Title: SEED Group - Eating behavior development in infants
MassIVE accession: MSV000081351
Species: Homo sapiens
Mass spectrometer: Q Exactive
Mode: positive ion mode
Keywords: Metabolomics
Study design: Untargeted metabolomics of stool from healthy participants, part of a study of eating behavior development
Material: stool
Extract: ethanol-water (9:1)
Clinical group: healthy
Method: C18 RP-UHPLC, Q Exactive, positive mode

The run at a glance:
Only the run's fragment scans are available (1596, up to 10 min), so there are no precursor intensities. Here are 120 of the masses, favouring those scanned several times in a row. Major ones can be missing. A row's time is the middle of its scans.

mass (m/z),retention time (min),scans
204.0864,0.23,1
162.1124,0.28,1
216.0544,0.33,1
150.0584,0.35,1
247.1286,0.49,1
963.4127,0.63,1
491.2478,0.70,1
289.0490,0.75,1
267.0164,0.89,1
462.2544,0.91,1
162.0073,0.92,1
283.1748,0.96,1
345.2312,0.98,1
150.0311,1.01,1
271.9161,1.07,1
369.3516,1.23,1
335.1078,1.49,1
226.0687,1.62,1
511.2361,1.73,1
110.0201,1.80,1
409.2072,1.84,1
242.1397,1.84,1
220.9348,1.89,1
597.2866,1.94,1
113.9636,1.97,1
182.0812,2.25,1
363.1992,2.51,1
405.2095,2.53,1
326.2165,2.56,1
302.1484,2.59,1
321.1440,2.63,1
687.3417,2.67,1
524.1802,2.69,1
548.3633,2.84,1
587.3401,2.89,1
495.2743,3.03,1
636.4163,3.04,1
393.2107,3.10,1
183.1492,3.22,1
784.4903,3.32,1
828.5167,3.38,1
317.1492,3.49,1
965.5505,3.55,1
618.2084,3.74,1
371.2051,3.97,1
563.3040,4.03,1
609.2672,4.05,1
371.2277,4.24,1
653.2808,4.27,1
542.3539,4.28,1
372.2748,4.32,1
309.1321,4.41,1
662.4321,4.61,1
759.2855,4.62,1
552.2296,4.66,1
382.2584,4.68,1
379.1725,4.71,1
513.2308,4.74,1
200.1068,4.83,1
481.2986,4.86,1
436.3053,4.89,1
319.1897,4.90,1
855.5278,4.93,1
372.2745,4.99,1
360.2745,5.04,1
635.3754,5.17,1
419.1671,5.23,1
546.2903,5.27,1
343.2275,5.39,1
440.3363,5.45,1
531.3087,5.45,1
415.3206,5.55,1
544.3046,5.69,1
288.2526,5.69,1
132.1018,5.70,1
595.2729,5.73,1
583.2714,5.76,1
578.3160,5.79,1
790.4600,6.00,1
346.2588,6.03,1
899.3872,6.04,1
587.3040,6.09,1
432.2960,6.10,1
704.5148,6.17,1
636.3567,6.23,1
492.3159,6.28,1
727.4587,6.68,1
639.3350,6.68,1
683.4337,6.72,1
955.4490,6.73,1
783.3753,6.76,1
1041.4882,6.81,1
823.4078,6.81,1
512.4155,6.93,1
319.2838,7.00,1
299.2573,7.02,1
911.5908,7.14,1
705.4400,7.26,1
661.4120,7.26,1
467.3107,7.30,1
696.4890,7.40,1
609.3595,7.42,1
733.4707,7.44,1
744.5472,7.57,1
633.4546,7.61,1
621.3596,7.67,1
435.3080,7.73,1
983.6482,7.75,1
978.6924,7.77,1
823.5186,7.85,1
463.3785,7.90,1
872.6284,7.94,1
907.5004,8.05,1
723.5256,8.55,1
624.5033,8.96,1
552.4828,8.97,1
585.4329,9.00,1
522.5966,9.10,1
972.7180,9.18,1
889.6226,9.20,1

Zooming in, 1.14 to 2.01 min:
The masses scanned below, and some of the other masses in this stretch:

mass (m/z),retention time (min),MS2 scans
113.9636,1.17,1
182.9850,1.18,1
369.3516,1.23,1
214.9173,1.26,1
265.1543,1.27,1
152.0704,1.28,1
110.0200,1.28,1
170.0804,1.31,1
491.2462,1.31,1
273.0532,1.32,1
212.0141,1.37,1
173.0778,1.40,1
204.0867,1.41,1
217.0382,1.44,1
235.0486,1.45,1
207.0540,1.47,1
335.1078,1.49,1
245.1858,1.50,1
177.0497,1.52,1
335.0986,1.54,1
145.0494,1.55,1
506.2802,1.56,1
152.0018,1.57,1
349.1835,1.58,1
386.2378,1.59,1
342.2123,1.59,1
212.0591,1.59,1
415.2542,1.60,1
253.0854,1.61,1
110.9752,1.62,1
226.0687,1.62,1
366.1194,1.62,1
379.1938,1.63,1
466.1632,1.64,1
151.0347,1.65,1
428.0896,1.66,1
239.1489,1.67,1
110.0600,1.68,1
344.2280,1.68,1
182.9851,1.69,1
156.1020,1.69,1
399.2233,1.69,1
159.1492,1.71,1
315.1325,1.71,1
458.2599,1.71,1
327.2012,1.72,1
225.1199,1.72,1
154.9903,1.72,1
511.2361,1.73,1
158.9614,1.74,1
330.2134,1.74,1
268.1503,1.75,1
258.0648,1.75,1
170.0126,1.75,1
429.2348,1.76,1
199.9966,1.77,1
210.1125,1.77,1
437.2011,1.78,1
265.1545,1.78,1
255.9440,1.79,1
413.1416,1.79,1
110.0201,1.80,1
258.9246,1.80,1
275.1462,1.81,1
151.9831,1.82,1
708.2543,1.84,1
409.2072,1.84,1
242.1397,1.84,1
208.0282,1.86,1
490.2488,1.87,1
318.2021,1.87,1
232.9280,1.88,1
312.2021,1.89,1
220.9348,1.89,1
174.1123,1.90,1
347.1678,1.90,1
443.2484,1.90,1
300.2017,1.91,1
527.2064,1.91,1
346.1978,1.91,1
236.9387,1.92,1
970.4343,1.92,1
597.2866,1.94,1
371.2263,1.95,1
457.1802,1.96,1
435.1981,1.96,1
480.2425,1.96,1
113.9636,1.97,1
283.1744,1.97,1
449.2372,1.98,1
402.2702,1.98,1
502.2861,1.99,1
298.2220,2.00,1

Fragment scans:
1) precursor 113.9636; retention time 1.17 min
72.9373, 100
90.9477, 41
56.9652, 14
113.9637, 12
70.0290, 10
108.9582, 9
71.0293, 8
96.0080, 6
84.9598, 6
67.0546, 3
Reads as iron adduct ion (FeC2H4NO+).

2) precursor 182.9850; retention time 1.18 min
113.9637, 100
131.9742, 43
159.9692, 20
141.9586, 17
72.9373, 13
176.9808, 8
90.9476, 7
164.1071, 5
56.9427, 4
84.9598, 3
Reads as inorganic or metal-containing ion.

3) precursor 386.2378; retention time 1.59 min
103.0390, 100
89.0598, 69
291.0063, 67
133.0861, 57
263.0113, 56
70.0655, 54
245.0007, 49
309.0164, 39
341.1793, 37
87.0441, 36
Ion formula probably C16H36NO9+.
Assigned peaks: 341.1793 C14H29O9+ loss of C2H7N; 103.0390 C4H7O3+; 89.0598 C4H9O2+; 87.0441 C4H7O2+

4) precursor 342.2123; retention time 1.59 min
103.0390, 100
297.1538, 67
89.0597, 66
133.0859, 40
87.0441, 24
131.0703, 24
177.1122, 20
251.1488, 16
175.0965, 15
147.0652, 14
[M+NH4]+ of C14H28O8; a weak lead is CCOC(=O)COCCOCCOCCOCCOCCO or something close to it.
Chance of each structure for C14H28O8 [M+NH4]+: 42% CCOC(=O)COCCOCCOCCOCCOCCO; 58% other
Assigned peaks: 297.1538 C12H25O8+ loss of C2H7N; 251.1488 C11H23O6+ loss of C3H9NO2; 177.1122 C8H17O4+ loss of C6H15NO4; 175.0965 C8H15O4+; 147.0652 C6H11O4+; 131.0703 C6H11O3+; 103.0390 C4H7O3+; 89.0597 C4H9O2+; 87.0441 C4H7O2+

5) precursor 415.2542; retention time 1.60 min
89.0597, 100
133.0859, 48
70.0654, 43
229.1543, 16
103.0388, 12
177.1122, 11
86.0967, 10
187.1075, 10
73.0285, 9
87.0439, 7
Low-mass fragments fit 103.0388 C4H7O3+, 89.0597 C4H9O2+, 87.0439 C4H7O2+, 86.0967 C5H12N+, 73.0285 C3H5O2+, 70.0654 C4H8N+. Often a marker: 89.0597 (polyethylene glycol unit), 70.0654 (proline immonium); isomers are possible. Formula candidates: C19H35N4O6+ 0.25.

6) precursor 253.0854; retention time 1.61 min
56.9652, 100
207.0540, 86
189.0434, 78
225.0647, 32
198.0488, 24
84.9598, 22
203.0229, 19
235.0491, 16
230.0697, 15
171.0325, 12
Reads as calcium adduct ion (CaC10H17N2O3+).

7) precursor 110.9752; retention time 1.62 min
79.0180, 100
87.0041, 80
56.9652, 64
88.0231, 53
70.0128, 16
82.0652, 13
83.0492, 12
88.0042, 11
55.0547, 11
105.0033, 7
No annotation.

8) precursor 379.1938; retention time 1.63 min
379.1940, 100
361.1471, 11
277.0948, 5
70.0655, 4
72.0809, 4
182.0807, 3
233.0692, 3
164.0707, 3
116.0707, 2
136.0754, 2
Ion formula probably C16H28N4NaO5+. This ion alone may not settle the call.
Assigned peaks: 379.1940 precursor; 182.0807 C9H12NO3+ loss of C7H16N3NaO2; 164.0707 C9H10NO2+; 136.0754 C8H10NO+; 116.0707 C5H10NO2+; 72.0809 C4H10N+; 70.0655 C4H8N+

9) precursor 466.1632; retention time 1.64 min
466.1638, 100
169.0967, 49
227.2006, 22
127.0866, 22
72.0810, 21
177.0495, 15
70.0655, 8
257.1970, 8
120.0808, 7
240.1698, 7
Low-mass fragments fit 127.0866 C6H11N2O+, 120.0808 C8H10N+, 72.0810 C4H10N+, 70.0655 C4H8N+. Often a marker: 70.0655 (proline immonium); isomers are possible.

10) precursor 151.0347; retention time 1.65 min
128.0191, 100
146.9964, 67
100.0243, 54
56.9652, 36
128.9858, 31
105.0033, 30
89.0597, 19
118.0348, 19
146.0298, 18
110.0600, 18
Reads as magnesium adduct ion (MgC5H7N2O2+). This scan alone may not settle the call.

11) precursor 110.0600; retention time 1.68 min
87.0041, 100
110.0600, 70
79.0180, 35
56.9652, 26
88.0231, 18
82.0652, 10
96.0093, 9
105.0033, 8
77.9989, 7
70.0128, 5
Ion formula probably C6H8NO+. Possibly formed in the source. Some main peaks are unassigned, so the spectrum may be mixed.

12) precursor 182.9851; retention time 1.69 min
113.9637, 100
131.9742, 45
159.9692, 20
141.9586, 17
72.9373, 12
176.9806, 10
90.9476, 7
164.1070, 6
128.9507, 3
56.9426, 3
Reads as inorganic or metal-containing ion.

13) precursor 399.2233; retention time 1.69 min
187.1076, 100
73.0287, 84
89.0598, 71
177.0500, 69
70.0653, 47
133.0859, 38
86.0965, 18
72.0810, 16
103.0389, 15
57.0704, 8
Low-mass fragments fit 103.0389 C4H7O3+, 89.0598 C4H9O2+, 86.0965 C5H12N+, 73.0287 C3H5O2+, 72.0810 C4H10N+, 70.0653 C4H8N+, 57.0704 C4H9+. Often a marker: 89.0598 (polyethylene glycol unit), 86.0965 (leucine or isoleucine immonium), 70.0653 (proline immonium); isomers are possible. Formula candidates: C18H31N4O6+ 0.17.

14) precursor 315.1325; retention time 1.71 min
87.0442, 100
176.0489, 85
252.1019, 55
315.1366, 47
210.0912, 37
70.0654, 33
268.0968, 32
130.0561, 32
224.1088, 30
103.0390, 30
Reads as metal adduct ion.

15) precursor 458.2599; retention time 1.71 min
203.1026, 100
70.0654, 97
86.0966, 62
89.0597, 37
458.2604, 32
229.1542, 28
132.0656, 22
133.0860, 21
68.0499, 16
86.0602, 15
Ion formula probably C20H36N5O7+. This scan alone may not settle the call.
Assigned peaks: 458.2604 precursor; 229.1542 C11H21N2O3+; 203.1026 C8H15N2O4+; 132.0656 C5H10NO3+; 89.0597 C4H9O2+; 86.0966 C5H12N+; 86.0602 C4H8NO+; 70.0654 C4H8N+; 68.0499 C4H6N+

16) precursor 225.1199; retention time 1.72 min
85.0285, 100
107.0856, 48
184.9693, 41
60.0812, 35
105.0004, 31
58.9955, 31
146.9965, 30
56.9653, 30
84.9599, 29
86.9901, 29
Low-mass fragments fit 85.0285 C4H5O2+, 60.0812 C3H10N+. Often a marker: 85.0285 (the acylcarnitine marker); isomers are possible.

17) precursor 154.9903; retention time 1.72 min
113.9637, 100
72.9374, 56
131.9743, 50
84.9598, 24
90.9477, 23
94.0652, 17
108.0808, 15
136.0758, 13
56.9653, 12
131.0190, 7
Reads as inorganic or metal-containing ion.

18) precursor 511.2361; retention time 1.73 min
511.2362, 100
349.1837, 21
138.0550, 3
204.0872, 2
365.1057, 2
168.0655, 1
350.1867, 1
Neutral losses: C6H10O5 to 349.1837. Low-mass fragments fit 168.0655 C8H10NO3+, 138.0550 C7H8NO2+.

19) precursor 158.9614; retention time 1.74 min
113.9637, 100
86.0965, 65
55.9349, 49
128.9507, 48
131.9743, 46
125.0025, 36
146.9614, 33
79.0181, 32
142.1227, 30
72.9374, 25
Reads as salt cluster ion.

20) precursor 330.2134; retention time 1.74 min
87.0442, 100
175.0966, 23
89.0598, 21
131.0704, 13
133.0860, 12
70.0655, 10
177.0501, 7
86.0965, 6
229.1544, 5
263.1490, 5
Ion formula probably C13H32NO8+. This ion alone may not settle the call.
Assigned peaks: 263.1490 C12H23O6+; 175.0966 C8H15O4+; 131.0704 C6H11O3+; 89.0598 C4H9O2+; 87.0442 C4H7O2+; 86.0965 C5H12N+; 70.0655 C4H8N+

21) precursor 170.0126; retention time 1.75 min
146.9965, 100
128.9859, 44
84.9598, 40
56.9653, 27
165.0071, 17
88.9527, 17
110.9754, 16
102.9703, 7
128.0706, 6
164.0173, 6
Reads as calcium adduct ion (CaC5H8NO3+).

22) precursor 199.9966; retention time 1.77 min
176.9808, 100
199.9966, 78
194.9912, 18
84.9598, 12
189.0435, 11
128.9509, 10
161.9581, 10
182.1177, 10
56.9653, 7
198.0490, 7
Reads as inorganic or metal-containing ion. This scan alone may not settle the call.

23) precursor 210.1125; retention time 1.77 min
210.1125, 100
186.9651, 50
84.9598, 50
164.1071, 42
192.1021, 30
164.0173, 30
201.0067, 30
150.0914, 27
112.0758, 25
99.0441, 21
The ion is C11H16NO3+. This scan alone may not settle the call.

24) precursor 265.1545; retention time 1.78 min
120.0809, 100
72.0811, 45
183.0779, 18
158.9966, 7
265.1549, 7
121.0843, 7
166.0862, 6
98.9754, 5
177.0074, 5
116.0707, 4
Likely formula C14H20N2O3 ([M+H]+, ion C14H21N2O3+).
Assigned peaks: 265.1549 precursor; 166.0862 C9H12NO2+ loss of C5H9NO; 120.0809 C8H10N+ loss of C6H11NO3; 116.0707 C5H10NO2+ loss of C9H11NO; 72.0811 C4H10N+ loss of C10H11NO3

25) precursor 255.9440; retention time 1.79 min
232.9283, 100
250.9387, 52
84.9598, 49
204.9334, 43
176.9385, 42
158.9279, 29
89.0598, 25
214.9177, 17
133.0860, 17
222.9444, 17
Reads as inorganic or metal-containing ion.

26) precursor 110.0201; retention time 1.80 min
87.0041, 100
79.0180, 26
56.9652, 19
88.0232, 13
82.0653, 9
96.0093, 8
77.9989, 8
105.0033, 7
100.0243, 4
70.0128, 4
Reads as inorganic or metal-containing ion. This scan alone may not settle the call.

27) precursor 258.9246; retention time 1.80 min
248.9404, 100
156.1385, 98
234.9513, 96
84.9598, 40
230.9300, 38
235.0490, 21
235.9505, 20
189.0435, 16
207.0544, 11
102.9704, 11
Reads as inorganic or metal-containing ion.

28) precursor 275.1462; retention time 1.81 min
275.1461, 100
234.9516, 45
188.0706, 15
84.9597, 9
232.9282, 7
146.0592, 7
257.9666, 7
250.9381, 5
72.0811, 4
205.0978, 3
Ion formula probably C16H20NO3+. What was isolated is the M+1 isotope of that ion.

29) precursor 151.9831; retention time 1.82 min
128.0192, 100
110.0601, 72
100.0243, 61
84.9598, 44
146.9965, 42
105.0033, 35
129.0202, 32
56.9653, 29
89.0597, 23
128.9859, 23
No confident match or formula.

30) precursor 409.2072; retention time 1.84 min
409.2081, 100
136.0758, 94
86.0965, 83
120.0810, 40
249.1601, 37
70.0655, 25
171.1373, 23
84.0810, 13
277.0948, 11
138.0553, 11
Likely formula C19H28N4O6 ([M+H]+, ion C19H29N4O6+). This scan alone may not settle the call.
Chance of each structure for C19H28N4O6 [M+H]+: 13% Asn-Ile-Tyr, CCC(C)C(NC(=O)C(N)CC(N)=O)C(=O)NC(Cc1ccc(O)cc1)C(=O)O; 3% Asn-Leu-Tyr, CC(C)CC(NC(=O)C(N)CC(N)=O)C(=O)NC(Cc1ccc(O)cc1)C(=O)O; 3% Ile-Asn-Tyr, CCC(C)C(N)C(=O)NC(CC(N)=O)C(=O)NC(Cc1ccc(O)cc1)C(=O)O; 81% other
Assigned peaks: 409.2081 precursor; 277.0948 C14H15NO5+•; 249.1601 C14H21N2O2+ loss of C5H8N2O4; 171.1373 C10H19O2+; 138.0553 C7H8NO2+; 136.0758 C8H10NO+; 120.0810 C8H10N+; 86.0965 C5H12N+; 84.0810 C5H10N+; 70.0655 C4H8N+

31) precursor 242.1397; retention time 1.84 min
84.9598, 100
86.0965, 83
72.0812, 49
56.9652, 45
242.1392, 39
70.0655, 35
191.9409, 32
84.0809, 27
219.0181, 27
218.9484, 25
Ion formula probably C12H20NO4+. Some main peaks are unassigned, so the spectrum may be mixed.

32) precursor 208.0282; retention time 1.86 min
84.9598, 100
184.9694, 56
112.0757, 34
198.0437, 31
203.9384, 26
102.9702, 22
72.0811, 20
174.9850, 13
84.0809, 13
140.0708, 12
Low-mass fragments fit 112.0757 C6H10NO+, 84.0809 C5H10N+, 72.0811 C4H10N+.

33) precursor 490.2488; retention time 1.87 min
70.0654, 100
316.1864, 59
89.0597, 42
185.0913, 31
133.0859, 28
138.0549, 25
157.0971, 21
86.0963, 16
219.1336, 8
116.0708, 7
Low-mass fragments fit 157.0971 C7H13N2O2+, 138.0549 C7H8NO2+, 116.0708 C5H10NO2+, 89.0597 C4H9O2+, 86.0963 C5H12N+, 70.0654 C4H8N+. Often a marker: 89.0597 (polyethylene glycol unit), 86.0963 (leucine or isoleucine immonium), 70.0654 (proline immonium); isomers are possible.

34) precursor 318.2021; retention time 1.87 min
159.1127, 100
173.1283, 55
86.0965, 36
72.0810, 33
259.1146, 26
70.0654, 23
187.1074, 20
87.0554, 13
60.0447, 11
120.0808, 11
Likely formula C14H27N3O5 ([M+H]+, ion C14H28N3O5+).
Chance of each structure for C14H27N3O5 [M+H]+: 20% Ser-Val-Ile, CCC(C)C(NC(=O)C(NC(=O)C(N)CO)C(C)C)C(=O)O; 15% Ser-Val-Leu, CC(C)CC(NC(=O)C(NC(=O)C(N)CO)C(C)C)C(=O)O; 7% Ser-Leu-Val, CC(C)CC(NC(=O)C(N)CO)C(=O)NC(C(=O)O)C(C)C; 58% other
Assigned peaks: 187.1074 C8H15N2O3+ loss of C6H13NO2; 173.1283 C8H17N2O2+ loss of C6H11NO3; 159.1127 C7H15N2O2+ loss of C7H13NO3; 120.0808 C8H10N+; 87.0554 C3H7N2O+; 86.0965 C5H12N+; 72.0810 C4H10N+; 70.0654 C4H8N+; 60.0447 C2H6NO+

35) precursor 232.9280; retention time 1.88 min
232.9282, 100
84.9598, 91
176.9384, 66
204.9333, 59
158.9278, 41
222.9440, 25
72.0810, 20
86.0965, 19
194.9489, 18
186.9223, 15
Reads as inorganic or metal-containing ion.

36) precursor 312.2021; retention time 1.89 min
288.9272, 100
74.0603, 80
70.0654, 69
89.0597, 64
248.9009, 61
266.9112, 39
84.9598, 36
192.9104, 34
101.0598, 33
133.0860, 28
Ion formula probably C13H30NO7+. This scan alone may not settle the call.
Assigned peaks: 101.0598 C5H9O2+; 89.0597 C4H9O2+

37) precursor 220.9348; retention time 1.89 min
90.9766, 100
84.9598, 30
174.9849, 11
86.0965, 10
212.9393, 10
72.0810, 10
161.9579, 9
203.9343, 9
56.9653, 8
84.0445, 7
Reads as inorganic or metal-containing ion. This scan alone may not settle the call.

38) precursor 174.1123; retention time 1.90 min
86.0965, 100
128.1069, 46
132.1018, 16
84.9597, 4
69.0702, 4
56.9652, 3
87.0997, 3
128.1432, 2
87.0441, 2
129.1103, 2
[M+H]+ of C8H15NO3; a weak lead is N-acetyl-l-leucine, CC(=O)NC(CC(C)C)C(=O)O or something close to it. Class: Carboxylic acids and derivatives.
Assigned peaks: 132.1018 C6H14NO2+ loss of C2H2O; 128.1069 C7H14NO+ loss of CH2O2; 86.0965 C5H12N+ loss of C3H4O3; 69.0702 C5H9+ loss of C3H7NO3

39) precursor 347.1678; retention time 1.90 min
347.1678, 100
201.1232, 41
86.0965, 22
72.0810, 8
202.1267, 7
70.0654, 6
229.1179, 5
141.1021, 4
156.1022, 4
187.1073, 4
Low-mass fragments fit 156.1022 C8H14NO2+, 141.1021 C7H13N2O+, 86.0965 C5H12N+, 72.0810 C4H10N+, 70.0654 C4H8N+. Often a marker: 86.0965 (leucine or isoleucine immonium); isomers are possible.

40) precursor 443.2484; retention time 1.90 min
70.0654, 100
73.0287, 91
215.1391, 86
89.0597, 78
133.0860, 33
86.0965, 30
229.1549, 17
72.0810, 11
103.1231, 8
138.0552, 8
Likely formula C20H34N4O7 ([M+H]+, ion C20H35N4O7+). This scan alone may not settle the call.
Assigned peaks: 229.1549 C11H21N2O3+; 215.1391 C10H19N2O3+; 138.0552 C7H8NO2+; 103.1231 C5H15N2+; 89.0597 C4H9O2+; 86.0965 C5H12N+; 73.0287 C3H5O2+; 72.0810 C4H10N+; 70.0654 C4H8N+

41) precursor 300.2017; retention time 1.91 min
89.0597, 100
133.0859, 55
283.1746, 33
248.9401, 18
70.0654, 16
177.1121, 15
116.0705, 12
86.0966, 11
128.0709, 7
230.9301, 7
[M+NH4]+ of C12H26O7; best candidate, uncertain: Hexaethylene glycol, OCCOCCOCCOCCOCCOCCO.
Chance of each structure for C12H26O7 [M+NH4]+: 68% Hexaethylene glycol, OCCOCCOCCOCCOCCOCCO; 32% other
Assigned peaks: 283.1746 C12H27O7+ loss of NH3; 89.0597 C4H9O2+

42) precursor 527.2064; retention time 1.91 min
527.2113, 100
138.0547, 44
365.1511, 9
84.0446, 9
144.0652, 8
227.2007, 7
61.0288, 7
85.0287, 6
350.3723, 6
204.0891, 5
Likely formula C20H34N2O14 ([M+H]+, ion C20H35N2O14+).
Chance of each structure for C20H34N2O14 [M+H]+: 29% CC(=O)NC1C(OC2C(CO)OC(C=O)C2O)OC(CO)C(OC2OC(CO)C(O)C(O)C2N)C1O; 18% CC(=O)NC1C(OC2C(CO)OC(OC3C(CO)OC(C=O)C3O)C(N)C2O)OC(CO)C(O)C1O; 53% other
Assigned peaks: 527.2113 precursor; 227.2007 C14H27O2+; 204.0891 C11H12N2O2+•; 144.0652 C6H10NO3+; 138.0547 C7H8NO2+; 85.0287 C4H5O2+; 84.0446 C4H6NO+; 61.0288 C2H5O2+

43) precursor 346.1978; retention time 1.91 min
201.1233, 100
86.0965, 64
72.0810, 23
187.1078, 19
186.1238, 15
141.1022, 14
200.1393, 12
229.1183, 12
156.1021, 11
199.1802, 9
[M+H]+ of C15H27N3O6; a weak lead is Asp-Leu-Val, CC(C)CC(NC(=O)C(N)CC(=O)O)C(=O)NC(C(=O)O)C(C)C or something close to it.
Chance of each structure for C15H27N3O6 [M+H]+: 8% Asp-Leu-Val, CC(C)CC(NC(=O)C(N)CC(=O)O)C(=O)NC(C(=O)O)C(C)C; 7% Asp-Ile-Val, CCC(C)C(NC(=O)C(N)CC(=O)O)C(=O)NC(C(=O)O)C(C)C; 85% other
Assigned peaks: 229.1183 C10H17N2O4+ loss of C5H11NO2; 201.1233 C9H17N2O3+ loss of C6H11NO3; 200.1393 C9H18N3O2+ loss of C6H10O4; 199.1802 C11H23N2O+ loss of C4H5NO5; 187.1078 C8H15N2O3+ loss of C7H13NO3; 186.1238 C8H16N3O2+ loss of C7H12O4; 156.1021 C8H14NO2+ loss of C7H14N2O4; 141.1022 C7H13N2O+; 86.0965 C5H12N+; 72.0810 C4H10N+

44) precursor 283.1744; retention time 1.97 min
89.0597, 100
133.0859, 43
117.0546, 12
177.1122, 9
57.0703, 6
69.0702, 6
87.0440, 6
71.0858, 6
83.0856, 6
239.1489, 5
Appears at about the same time as scan 41, and together they fit one molecule, C12H26O7, as [M+NH4]+ there and [M+H]+ here. Formula C12H26O7, ion [M+H]+. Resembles Hexaethylene glycol (O(CCOCCO)CCOCCOCCOCCO) but not peak for peak; possibly an isomer.
Assigned peaks: 239.1489 C10H23O6+ loss of C2H4O; 177.1122 C8H17O4+ loss of C4H10O3; 89.0597 C4H9O2+ loss of C8H18O5; 87.0440 C4H7O2+

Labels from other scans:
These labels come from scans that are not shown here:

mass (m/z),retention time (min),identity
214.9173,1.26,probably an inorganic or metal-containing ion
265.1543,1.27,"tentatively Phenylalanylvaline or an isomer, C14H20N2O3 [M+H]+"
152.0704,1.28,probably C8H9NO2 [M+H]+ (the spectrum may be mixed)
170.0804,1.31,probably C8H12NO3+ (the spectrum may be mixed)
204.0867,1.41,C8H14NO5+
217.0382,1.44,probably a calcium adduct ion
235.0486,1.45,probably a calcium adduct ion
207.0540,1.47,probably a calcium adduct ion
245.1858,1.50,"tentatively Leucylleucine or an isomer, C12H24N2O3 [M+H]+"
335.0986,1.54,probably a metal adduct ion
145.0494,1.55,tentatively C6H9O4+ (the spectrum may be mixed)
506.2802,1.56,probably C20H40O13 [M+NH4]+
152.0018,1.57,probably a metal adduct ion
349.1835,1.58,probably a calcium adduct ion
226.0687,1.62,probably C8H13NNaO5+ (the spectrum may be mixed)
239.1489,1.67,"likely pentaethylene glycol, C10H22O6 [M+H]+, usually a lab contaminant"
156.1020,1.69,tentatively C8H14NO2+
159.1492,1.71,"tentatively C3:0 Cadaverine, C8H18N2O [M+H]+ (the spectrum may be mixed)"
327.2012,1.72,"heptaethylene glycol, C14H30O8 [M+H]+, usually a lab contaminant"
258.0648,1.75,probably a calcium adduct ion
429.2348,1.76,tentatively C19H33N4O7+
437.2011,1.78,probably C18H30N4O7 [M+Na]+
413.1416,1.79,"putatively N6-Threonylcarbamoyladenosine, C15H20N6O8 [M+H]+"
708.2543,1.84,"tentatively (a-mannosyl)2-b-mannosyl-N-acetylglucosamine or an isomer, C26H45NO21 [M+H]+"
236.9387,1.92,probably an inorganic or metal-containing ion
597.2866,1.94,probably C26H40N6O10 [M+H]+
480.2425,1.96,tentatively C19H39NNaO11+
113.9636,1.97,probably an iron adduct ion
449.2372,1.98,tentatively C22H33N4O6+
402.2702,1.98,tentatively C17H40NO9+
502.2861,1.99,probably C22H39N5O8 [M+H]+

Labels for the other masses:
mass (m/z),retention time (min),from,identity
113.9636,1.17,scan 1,probably an iron adduct ion
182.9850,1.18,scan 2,probably an inorganic or metal-containing ion
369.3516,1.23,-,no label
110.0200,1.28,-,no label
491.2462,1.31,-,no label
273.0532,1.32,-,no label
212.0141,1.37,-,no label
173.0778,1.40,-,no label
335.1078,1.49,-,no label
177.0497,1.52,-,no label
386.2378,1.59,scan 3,tentatively C16H36NO9+
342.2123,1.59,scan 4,"tentatively CCOC(=O)COCCOCCOCCOCCOCCO or an isomer, C14H28O8 [M+NH4]+, usually a lab contaminant"
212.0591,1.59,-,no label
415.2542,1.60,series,"likely an ethoxylated polymer, in a series 44.026 Da apart in neutral mass"
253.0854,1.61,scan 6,probably a calcium adduct ion
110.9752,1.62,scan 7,no label
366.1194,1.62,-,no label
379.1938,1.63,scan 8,tentatively C16H28N4NaO5+
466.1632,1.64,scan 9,no label
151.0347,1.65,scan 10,probably a magnesium adduct ion
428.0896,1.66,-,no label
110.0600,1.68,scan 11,tentatively C6H8NO+ (the spectrum may be mixed)
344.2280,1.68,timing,"probably [M+NH4]+ of the molecule that gives 327.2012 (heptaethylene glycol), usually a lab contaminant"
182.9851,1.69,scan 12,probably an inorganic or metal-containing ion
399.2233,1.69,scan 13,no label
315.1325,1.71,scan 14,probably a metal adduct ion
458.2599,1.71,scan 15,tentatively C20H36N5O7+
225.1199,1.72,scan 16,no label
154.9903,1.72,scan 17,probably an inorganic or metal-containing ion
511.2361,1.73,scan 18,no label
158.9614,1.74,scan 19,probably a salt cluster ion
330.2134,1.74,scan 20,tentatively C13H32NO8+
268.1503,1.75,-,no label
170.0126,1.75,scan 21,probably a calcium adduct ion
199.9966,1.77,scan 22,probably an inorganic or metal-containing ion
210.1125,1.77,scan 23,probably C11H16NO3+
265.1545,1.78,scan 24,probably C14H20N2O3 [M+H]+
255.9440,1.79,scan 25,probably an inorganic or metal-containing ion
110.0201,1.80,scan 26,probably an inorganic or metal-containing ion
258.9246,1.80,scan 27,probably an inorganic or metal-containing ion
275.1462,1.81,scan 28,perhaps an isotope peak of C16H20NO3+
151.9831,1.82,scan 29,no label
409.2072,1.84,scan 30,probably C19H28N4O6 [M+H]+
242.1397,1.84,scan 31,tentatively C12H20NO4+ (the spectrum may be mixed)
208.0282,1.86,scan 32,no label
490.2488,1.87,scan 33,no label
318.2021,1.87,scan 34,probably C14H27N3O5 [M+H]+
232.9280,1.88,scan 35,probably an inorganic or metal-containing ion
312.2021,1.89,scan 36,tentatively C13H30NO7+
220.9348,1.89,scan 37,probably an inorganic or metal-containing ion
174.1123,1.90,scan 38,"tentatively N-acetyl-l-leucine or an isomer, C8H15NO3 [M+H]+"
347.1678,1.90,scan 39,no label
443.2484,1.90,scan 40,probably C20H34N4O7 [M+H]+
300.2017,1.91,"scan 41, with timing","probably [M+NH4]+ of the molecule that gives 283.1744 (tentatively Hexaethylene glycol or an isomer), usually a lab contaminant"
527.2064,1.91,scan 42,probably C20H34N2O14 [M+H]+
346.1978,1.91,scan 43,"tentatively Asp-Leu-Val or an isomer, C15H27N3O6 [M+H]+"
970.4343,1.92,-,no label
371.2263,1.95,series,"likely an ethoxylated polymer, in a series 44.026 Da apart in neutral mass"
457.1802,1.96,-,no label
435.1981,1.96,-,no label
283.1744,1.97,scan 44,"tentatively Hexaethylene glycol or an isomer, C12H26O7 [M+H]+, usually a lab contaminant"
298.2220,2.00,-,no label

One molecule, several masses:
- At 1.72 min, 2 masses probably come from one molecule, heptaethylene glycol (C14H30O8), usually a lab contaminant: 327.2012 [M+H]+ and 344.2280 [M+NH4]+.
- At 1.97 min, 2 masses probably come from one molecule, tentatively Hexaethylene glycol or an isomer (C12H26O7), usually a lab contaminant: 283.1744 [M+H]+ and 300.2017 [M+NH4]+.